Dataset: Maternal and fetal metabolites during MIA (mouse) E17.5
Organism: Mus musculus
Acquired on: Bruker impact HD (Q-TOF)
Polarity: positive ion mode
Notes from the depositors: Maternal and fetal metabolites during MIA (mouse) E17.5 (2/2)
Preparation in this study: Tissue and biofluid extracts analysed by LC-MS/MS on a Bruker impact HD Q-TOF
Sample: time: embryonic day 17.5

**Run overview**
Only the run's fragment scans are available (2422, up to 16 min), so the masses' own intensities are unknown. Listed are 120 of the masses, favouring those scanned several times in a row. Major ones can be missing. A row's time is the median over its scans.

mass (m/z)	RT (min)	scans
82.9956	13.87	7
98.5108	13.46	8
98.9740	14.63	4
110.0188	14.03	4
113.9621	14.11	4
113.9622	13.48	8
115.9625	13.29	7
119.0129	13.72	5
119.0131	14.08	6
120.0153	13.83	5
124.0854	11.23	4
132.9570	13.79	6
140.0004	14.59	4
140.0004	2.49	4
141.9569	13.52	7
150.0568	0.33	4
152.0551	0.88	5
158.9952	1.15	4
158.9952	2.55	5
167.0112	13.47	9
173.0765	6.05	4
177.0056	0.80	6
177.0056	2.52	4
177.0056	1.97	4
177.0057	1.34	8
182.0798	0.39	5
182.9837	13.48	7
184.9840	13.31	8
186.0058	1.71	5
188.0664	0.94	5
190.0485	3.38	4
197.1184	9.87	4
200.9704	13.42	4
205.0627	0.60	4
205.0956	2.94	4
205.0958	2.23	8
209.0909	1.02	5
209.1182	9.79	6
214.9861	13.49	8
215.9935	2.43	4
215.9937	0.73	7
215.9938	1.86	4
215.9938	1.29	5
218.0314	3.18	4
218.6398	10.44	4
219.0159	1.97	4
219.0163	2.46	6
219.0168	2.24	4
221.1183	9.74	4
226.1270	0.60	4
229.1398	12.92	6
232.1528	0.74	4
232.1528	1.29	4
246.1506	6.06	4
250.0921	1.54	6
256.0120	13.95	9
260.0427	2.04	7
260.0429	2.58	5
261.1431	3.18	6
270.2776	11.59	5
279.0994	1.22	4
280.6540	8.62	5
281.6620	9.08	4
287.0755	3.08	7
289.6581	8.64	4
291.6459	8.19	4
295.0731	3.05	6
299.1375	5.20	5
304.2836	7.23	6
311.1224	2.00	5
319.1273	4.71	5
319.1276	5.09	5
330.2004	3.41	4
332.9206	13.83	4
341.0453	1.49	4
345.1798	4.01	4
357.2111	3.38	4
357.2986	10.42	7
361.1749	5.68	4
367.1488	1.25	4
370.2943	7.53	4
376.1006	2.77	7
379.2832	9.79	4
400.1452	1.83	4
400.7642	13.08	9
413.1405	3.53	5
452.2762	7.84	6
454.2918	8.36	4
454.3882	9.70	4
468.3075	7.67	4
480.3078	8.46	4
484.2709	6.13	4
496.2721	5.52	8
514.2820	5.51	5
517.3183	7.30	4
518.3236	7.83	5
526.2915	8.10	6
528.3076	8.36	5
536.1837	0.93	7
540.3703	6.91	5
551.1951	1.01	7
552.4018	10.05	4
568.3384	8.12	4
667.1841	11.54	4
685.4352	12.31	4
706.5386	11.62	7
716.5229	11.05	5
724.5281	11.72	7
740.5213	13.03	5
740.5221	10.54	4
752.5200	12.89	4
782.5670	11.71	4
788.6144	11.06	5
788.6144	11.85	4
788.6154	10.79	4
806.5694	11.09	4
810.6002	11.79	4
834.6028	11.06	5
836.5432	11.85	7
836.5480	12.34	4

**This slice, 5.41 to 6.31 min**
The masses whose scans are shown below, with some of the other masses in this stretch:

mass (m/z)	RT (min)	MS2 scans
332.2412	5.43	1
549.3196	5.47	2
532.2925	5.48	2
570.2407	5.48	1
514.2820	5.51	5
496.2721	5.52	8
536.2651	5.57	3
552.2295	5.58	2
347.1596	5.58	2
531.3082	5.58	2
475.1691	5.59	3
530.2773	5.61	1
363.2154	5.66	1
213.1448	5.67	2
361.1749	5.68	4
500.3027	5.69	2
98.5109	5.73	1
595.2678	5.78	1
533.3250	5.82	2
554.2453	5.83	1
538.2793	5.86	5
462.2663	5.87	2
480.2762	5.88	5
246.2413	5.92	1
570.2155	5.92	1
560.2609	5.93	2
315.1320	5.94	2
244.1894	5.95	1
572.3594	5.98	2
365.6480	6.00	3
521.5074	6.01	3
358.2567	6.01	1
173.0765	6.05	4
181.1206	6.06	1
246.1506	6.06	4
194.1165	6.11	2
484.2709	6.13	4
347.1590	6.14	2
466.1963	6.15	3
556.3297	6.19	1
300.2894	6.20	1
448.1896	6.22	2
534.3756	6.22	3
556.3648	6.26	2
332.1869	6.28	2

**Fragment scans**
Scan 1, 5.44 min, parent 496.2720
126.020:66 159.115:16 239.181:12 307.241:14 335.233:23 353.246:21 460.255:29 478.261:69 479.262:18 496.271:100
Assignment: Ion C26H42NO6S+, likely [M+H]+ of C26H41NO6S; structure open. (p = 0.86).
Peaks:
126.020 C2H8NO3S+
159.115 C12H15+
239.181 C15H27S+
335.233 C24H31O+
478.261 C26H40NO5S+ loss of H2O
496.271 precursor
Structure candidates for C26H41NO6S [M+H]+, most likely first:
CC(CCC(=O)NCCS(=O)(=O)O)C1CCC2C3CCC4CC(=O)CCC4(C)C3=CC(O)C12C (in silico) (10%)
CC(CCC(=O)NCCS(=O)(=O)O)C1CCC2C3C(=O)C=C4CC(O)CCC4(C)C3CCC12C (in silico) (4%)
CC(CCC(=O)NCCS(=O)(=O)O)C1CCC2C3=C(C(=O)CC21C)C1(C)CCC(O)CC1CC3 (in silico) (4%)
other (82%)

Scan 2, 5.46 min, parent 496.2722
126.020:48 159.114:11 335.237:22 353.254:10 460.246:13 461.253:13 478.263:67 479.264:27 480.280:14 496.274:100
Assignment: Precursor loses 2 H2O to 460.246.

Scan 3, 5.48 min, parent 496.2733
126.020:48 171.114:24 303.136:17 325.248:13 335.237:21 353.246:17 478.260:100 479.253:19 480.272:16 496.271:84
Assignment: Ion C26H42NO6S+, likely [M+H]+ of C26H41NO6S; structure open. A better scan would help confirm this. (p = 0.85).
Peaks:
325.248 C23H33O+
335.237 C21H35OS+
478.260 C26H40NO5S+ loss of H2O
496.271 precursor
Structure candidates for C26H41NO6S [M+H]+, most likely first:
CC(CCC(=O)NCCS(=O)(=O)O)C1CCC2C3CCC4CC(=O)CCC4(C)C3=CC(O)C12C (in silico) (9%)
CC(CCC(=O)NCCS(=O)(=O)O)C1CCC2C3C(=O)C=C4CC(O)CCC4(C)C3CCC12C (in silico) (4%)
CC(CCC(=O)NCCS(=O)(=O)O)C1CCC2C3=C(C(=O)CC21C)C1(C)CCC(O)CC1CC3 (in silico) (3%)
other (84%)

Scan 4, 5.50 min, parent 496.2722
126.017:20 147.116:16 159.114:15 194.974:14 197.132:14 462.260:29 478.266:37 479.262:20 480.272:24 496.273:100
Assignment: By mass alone: 147.116 C11H15+, 126.017 C5H4NO3+.

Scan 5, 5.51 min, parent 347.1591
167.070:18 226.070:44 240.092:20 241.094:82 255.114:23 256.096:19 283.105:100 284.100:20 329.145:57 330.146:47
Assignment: Ion C18H23N2O5+, likely [M+H]+ of C18H22N2O5; structure open. (p = 0.79).
Peaks:
167.070 C9H11O3+
226.070 C10H12NO5+
241.094 C14H13N2O2+
256.096 C15H14NO3+ loss of C3H9NO2
283.105 C16H15N2O3+
284.100 C17H16O4+•
329.145 C18H21N2O4+ loss of H2O

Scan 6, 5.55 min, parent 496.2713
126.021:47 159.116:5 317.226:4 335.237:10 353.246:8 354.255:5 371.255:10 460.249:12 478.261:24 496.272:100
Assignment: Ion formula C26H42NO6S+; adduct and structure open. (p = 1.00). Likely class: Steroids and steroid derivatives.
Peaks:
126.021 C2H8NO3S+
159.116 C12H15+
317.226 C21H33S+
335.237 C21H35OS+
371.255 C24H35O3+
460.249 C26H38NO4S+ loss of 2 H2O
478.261 C26H40NO5S+ loss of H2O
496.272 precursor

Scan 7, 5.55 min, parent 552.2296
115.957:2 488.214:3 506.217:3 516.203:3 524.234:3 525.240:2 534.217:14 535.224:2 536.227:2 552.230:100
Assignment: Precursor loses H2O to 534.217, CO to 524.234. Candidate ion formulas, none certain: C27H33F3N3O6+, score 0.26; C30H32F2N3O5+, score 0.25.

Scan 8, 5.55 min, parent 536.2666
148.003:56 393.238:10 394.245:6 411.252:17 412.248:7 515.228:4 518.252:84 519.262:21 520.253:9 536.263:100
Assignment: Tentatively CC(CCC(=O)NCCS(=O)(=O)O)C1CCC2C3C(O)CC4CC(O)CCC4(C)C3CC(=O)C12C or a related isomer (C26H43NO7S, [M+Na]+). (p = 0.60). Likely class: Steroids and steroid derivatives.
Peaks:
518.252 C26H41NNaO6S+ loss of H2O
536.263 precursor

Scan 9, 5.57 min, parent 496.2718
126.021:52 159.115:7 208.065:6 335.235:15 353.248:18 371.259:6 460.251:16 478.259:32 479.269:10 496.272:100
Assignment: C26H41NO6S, [M+H]+: CC(CCC(=O)NCCS(=O)(=O)O)C1CCC2C3C=CC4CC(=O)CCC4(C)C3CC(O)C12C or an isomer (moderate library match).
Peaks:
126.021 C2H8NO3S+
159.115 C12H15+
353.248 C21H37O2S+
460.251 C26H38NO4S+ loss of 2 H2O
478.259 C26H40NO5S+ loss of H2O
479.269 C26H41NO5S+•
496.272 precursor

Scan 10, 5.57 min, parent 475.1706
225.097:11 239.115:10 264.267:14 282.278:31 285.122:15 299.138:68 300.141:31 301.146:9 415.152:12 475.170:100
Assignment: Precursor loses C6H8O6 to 299.138.

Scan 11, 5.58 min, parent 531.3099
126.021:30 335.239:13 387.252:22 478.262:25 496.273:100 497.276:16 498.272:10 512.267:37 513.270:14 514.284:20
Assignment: Appears at about the same time as scan 8, and together they fit one molecule, C26H43NO7S, as [M+Na]+ there and [M+NH4]+ here. The ion is then C26H47N2O7S+.

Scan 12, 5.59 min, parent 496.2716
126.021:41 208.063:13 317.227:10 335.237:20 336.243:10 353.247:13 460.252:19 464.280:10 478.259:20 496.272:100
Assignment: Ion formula C26H42NO6S+; adduct and structure open. (p = 1.00).
Peaks:
126.021 C2H8NO3S+
208.063 C7H14NO4S+
317.227 C21H33S+
335.237 C21H35OS+
478.259 C26H40NO5S+ loss of H2O
496.272 precursor

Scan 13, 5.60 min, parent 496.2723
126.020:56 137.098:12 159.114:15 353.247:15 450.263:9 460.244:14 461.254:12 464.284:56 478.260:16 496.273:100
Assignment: Precursor loses H2O to 478.260, CH2O2 to 450.263.

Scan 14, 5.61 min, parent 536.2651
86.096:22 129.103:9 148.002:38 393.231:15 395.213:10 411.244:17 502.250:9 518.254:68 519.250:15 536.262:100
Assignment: Tentative composition C26H43NNaO7S+.

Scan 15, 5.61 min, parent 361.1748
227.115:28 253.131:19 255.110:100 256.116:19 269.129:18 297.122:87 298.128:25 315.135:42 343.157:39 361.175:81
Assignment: Tentative composition C19H25N2O5+. (p = 0.59).
Peaks:
227.115 C14H15N2O+
253.131 C16H17N2O+
255.110 C15H15N2O2+
297.122 C17H17N2O3+
361.175 precursor
Structure candidates for C19H24N2O5 [M+H]+, most likely first:
CCOC(=O)C(=NO)C1=NC2(CCCC2)Cc2cc(OC)c(OC)cc21 (43%)
other (57%)

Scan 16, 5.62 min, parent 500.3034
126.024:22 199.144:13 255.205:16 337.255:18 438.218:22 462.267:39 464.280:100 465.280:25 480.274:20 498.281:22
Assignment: Ion C26H46NO6S+, likely [M+H]+ of C26H45NO6S; structure open.

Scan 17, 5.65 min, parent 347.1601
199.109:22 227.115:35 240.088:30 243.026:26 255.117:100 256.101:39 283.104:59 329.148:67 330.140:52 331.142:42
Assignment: Tentative composition C18H23N2O5+. A better scan would help confirm this.

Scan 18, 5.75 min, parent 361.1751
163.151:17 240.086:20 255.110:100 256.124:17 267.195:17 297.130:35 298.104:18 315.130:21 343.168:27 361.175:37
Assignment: Unknown.

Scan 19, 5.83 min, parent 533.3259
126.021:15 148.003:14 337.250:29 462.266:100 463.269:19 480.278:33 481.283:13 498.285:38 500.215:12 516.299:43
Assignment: Likely Taurocholic acid, CC(CCC(=O)NCCS(=O)(=O)O)C1CCC2C3C(O)CC4CC(O)CCC4(C)C3CC(O)C12C or a close isomer (C26H45NO7S, [M+NH4]+). (p = 0.83). Likely class: Steroids and steroid derivatives.
Peaks:
126.021 C2H8NO3S+
462.266 C26H40NO4S+
498.285 C26H44NO6S+ loss of H2O + NH3
Structure candidates for C26H45NO7S [M+NH4]+, most likely first:
Taurocholic acid, CC(CCC(=O)NCCS(=O)(=O)O)C1CCC2C3C(O)CC4CC(O)CCC4(C)C3CC(O)C12C (31%)
CC(CCC(=O)NCCS(=O)(=O)O)C1CCC2C3(O)CCC4CC(O)CCC4(C)C3CC(O)C12C (9%)
CC(CCC(=O)NCCS(=O)(=O)O)C1CCC2C3C(O)CC4CC(O)CCC4(C)C3(O)CCC12C (5%)
CC1CC(O)CC2CC(O)C3C(CC(O)C4(C)C(C(C)CCC(=O)NCCS(=O)(=O)O)CCC34)C12 (5%)
CC(CCC(=O)NCCS(=O)(=O)O)C1C(O)CC2C3C(O)CC4CC(O)CCC4(C)C3CCC21C (4%)
other (46%)

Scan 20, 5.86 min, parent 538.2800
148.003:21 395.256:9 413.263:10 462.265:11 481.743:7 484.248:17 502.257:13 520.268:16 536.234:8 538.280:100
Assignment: Appears at about the same time as scan 19, and together they fit one molecule, C26H45NO7S, as [M+NH4]+ there and [M+Na]+ here. [M+Na]+ of C26H45NO7S. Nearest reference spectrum Taurocholic acid, OC1CCC2(C)C(C1)CC(O)C1C2CC(O)C2(C)C(C(C)CCC(O)=NCCS(=O)(=O)O)CCC12; the fit is partial, so an isomer is as likely. The spectrum does not separate it from (((3a,7a,14a)-3,7,14-trihydroxy-24-oxocholan-24-yl)amino)ethanesulfonic acid (CC(CCC(=O)NCCS(=O)(=O)O)C1CCC2(O)C3C(O)CC4CC(O)CCC4(C)C3CCC12C).
Peaks:
462.265 C26H40NO4S+
520.268 C26H43NNaO6S+ loss of H2O
538.280 precursor

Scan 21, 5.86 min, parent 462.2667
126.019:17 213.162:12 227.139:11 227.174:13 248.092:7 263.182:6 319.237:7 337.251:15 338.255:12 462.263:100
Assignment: Tentative composition C26H40NO4S+. (p = 0.89).
Peaks:
213.162 C16H21+
248.092 C10H18NO4S+
319.237 C24H31+
338.255 C24H34O+•
462.263 precursor

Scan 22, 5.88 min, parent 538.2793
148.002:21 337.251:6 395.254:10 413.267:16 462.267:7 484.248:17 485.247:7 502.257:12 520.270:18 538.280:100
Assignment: Appears at about the same time as scan 19, and the two masses fit one molecule, C26H45NO7S, as [M+NH4]+ there and [M+Na]+ here. Taurocholic acid, CC(CCC(=O)NCCS(=O)(=O)O)C1CCC2C3C(O)CC4CC(O)CCC4(C)C3CC(O)C12C or a close isomer (C26H45NO7S, [M+Na]+). (p = 1.00).
Peaks:
485.247 C23H42NaO7S+ loss of C3H3N
538.280 precursor
Structure candidates for C26H45NO7S [M+Na]+, most likely first:
Taurocholic acid, CC(CCC(=O)NCCS(=O)(=O)O)C1CCC2C3C(O)CC4CC(O)CCC4(C)C3CC(O)C12C (26%)
CC(CCC(=O)NCCS(=O)(=O)O)C1CCC2C3(O)CCC4CC(O)CCC4(C)C3CC(O)C12C (9%)
CC(CCC(=O)NCCS(=O)(=O)O)C1CCC2C3C(O)CC4CC(O)CCC4(C)C3(O)CCC12C (5%)
CC(CCC(=O)NCCS(=O)(=O)O)C1C(O)CC2C3C(O)CC4CC(O)CCC4(C)C3CCC21C (5%)
other (55%)

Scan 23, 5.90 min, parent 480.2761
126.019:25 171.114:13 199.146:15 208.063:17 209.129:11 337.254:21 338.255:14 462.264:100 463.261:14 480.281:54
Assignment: Comes out with scan 19, and together they fit one molecule, C26H45NO7S, as [M+NH4]+ there and [M+H-2H2O]+ here. Without that clue: Precursor loses H2O to 462.264.

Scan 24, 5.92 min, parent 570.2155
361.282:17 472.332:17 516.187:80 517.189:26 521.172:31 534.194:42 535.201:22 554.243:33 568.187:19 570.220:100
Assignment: Precursor loses 2 H2O to 534.194.

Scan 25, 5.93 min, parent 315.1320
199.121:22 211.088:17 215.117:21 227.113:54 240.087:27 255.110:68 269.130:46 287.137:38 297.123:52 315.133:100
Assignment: Ion C17H19N2O4+, likely [M+H]+ of C17H18N2O4; structure open.

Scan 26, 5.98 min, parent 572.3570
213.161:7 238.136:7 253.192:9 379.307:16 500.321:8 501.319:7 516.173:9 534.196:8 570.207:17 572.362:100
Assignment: Not annotated.

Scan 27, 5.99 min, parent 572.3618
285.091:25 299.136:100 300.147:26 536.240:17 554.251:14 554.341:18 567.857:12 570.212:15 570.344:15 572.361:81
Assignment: Unassigned.

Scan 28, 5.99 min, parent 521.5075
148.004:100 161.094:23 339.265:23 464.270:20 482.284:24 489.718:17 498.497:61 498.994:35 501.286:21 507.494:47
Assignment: No confident match or formula.

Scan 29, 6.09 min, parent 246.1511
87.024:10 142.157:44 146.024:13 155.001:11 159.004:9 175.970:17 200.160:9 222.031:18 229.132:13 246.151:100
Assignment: Tentative composition C12H24NO2S+. A better scan would help confirm this.

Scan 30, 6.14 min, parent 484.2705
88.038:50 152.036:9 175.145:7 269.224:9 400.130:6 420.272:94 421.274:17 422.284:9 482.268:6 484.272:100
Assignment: Candidate ion formulas, none certain: C25H42NO6S+, score 0.52. Under C25H42NO6S+: peaks explained: 422.284 C24H40NO5+, 269.224 C20H29+, 152.036 C4H10NO3S+, 88.038 C3H6NO2+.

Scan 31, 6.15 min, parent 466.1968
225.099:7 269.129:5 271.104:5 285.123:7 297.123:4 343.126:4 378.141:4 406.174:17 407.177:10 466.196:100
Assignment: Tentative composition C25H28N3O6+. (p = 0.55).
Peaks:
225.099 C14H13N2O+
269.129 C21H17+
271.104 C15H15N2O3+
343.126 C18H19N2O5+
378.141 C21H20N3O4+ loss of C4H8O2
406.174 C23H24N3O4+ loss of C2H4O2
407.177 C23H25N3O4+•
466.196 precursor
Structure candidates for C25H27N3O6 [M+H]+, most likely first:
Uroerythrin, C=CC1=C(C)C(=O)N=C1C=c1[nH]c(=Cc2[nH]c(O)c(C)c2CCC(=O)O)c(CCC(=O)O)c1C (39%)
C=CC1=C(C)C(C=c2[nH]c(=Cc3[nH]c(O)c(C)c3CCC(=O)O)c(CCC(=O)O)c2C)=NC1=O (4%)
other (57%)

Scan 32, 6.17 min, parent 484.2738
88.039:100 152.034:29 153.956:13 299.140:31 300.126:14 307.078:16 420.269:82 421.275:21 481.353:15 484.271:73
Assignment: By mass alone: 88.039 C3H6NO2+.

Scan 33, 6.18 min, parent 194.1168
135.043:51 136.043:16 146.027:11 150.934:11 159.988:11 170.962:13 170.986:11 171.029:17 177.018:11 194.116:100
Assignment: Tentative composition C11H16NO2+.

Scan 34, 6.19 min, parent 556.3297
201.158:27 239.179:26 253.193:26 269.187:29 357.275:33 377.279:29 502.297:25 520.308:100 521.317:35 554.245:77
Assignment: Precursor loses 2 H2O to 520.308, 3 H2O to 502.297.

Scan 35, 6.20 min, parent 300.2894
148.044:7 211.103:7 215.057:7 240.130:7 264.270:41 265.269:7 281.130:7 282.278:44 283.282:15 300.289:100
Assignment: Ion formula C18H38NO2+; adduct and structure open.

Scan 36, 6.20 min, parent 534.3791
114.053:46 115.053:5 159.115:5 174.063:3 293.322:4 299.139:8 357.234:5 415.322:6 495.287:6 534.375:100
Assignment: By mass alone: 159.115 C12H15+, 115.053 C9H7+, 114.053 C5H8NO2+. Candidate ion formulas, none certain: C28H56NO6S+, score 0.09.

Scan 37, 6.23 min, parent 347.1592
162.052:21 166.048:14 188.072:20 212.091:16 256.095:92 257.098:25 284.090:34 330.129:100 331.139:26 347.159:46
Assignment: Tentative composition C18H23N2O5+. (p = 0.79).
Peaks:
162.052 C9H8NO2+
166.048 C8H8NO3+
212.091 C10H14NO4+
256.095 C15H14NO3+ loss of C3H9NO2
284.090 C16H14NO4+
330.129 C18H20NO5+ loss of NH3
331.139 C18H21NO5+•
347.159 precursor

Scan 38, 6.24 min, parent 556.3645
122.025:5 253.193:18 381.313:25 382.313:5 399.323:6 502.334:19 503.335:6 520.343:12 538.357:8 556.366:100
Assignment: Ion C30H54NO6S+, likely [M+H]+ of C30H53NO6S; structure open. (p = 0.90). Likely class: Steroids and steroid derivatives.
Peaks:
253.193 C19H25+
382.313 C23H44NOS+
502.334 C30H48NO3S+ loss of 3 H2O
520.343 C30H50NO4S+ loss of 2 H2O
556.366 precursor

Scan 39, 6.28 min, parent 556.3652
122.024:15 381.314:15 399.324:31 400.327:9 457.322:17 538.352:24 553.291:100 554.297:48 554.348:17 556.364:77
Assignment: Ion formula C30H54NO6S+; adduct and structure open. A better scan would help confirm this.

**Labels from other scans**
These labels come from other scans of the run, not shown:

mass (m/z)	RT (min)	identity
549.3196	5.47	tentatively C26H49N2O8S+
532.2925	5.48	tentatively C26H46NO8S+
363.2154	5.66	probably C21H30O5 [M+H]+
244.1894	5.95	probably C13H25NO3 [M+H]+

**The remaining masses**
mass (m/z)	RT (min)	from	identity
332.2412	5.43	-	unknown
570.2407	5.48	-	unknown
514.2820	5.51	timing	probably [M+H]+ of the molecule that gives 536.2651 (C26H43NO7S)
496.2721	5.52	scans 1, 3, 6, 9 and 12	tentatively CC(CCC(=O)NCCS(=O)(=O)O)C1CCC2C3C=CC4CC(=O)CCC4(C)C3CC(O)C12C or an isomer, C26H41NO6S [M+H]+
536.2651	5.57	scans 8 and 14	tentatively CC(CCC(=O)NCCS(=O)(=O)O)C1CCC2C3C(O)CC4CC(O)CCC4(C)C3CC(=O)C12C or an isomer, C26H43NO7S [M+Na]+
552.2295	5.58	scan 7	unknown
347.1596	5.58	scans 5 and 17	probably C18H22N2O5 [M+H]+
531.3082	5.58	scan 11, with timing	probably [M+NH4]+ of the molecule that gives 536.2651 (C26H43NO7S)
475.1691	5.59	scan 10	unknown
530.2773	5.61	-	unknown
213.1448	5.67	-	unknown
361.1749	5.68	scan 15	tentatively C19H25N2O5+
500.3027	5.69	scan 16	probably C26H45NO6S [M+H]+
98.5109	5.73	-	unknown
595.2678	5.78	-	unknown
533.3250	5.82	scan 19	likely Taurocholic acid or an isomer, C26H45NO7S [M+NH4]+
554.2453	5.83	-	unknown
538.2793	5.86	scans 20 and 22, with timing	probably [M+Na]+ of the molecule that gives 533.3250 (likely Taurocholic acid or an isomer)
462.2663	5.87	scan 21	tentatively C26H40NO4S+
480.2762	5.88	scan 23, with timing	probably [M+H-2H2O]+ of the molecule that gives 533.3250 (likely Taurocholic acid or an isomer)
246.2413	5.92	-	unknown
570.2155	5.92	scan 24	unknown
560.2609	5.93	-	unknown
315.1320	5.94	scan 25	probably C17H18N2O4 [M+H]+
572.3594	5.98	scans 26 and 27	unknown
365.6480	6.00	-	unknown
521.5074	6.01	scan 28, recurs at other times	unknown (perhaps background, or a peak's tail)
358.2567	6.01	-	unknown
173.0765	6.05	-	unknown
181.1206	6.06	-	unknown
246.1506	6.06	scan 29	tentatively C12H24NO2S+
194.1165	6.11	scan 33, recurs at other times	tentatively C11H16NO2+ (perhaps background, or a peak's tail)
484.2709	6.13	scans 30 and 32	unknown
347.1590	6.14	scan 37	tentatively C18H23N2O5+
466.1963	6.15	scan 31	tentatively C25H28N3O6+
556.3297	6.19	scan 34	unknown
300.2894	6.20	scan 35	probably C18H38NO2+
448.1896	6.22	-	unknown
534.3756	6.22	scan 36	unknown
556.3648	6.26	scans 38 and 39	probably C30H53NO6S [M+H]+
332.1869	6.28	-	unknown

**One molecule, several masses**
- At 5.57 min, 3 masses probably come from one molecule, tentatively CC(CCC(=O)NCCS(=O)(=O)O)C1CCC2C3C(O)CC4CC(O)CCC4(C)C3CC(=O)C12C or an isomer (C26H43NO7S): 536.2651 [M+Na]+, 514.2820 [M+H]+ and 531.3082 [M+NH4]+.
- At 5.82 min, 3 masses probably come from one molecule, likely Taurocholic acid or an isomer (C26H45NO7S): 533.3250 [M+NH4]+, 538.2793 [M+Na]+ and 480.2762 [M+H-2H2O]+.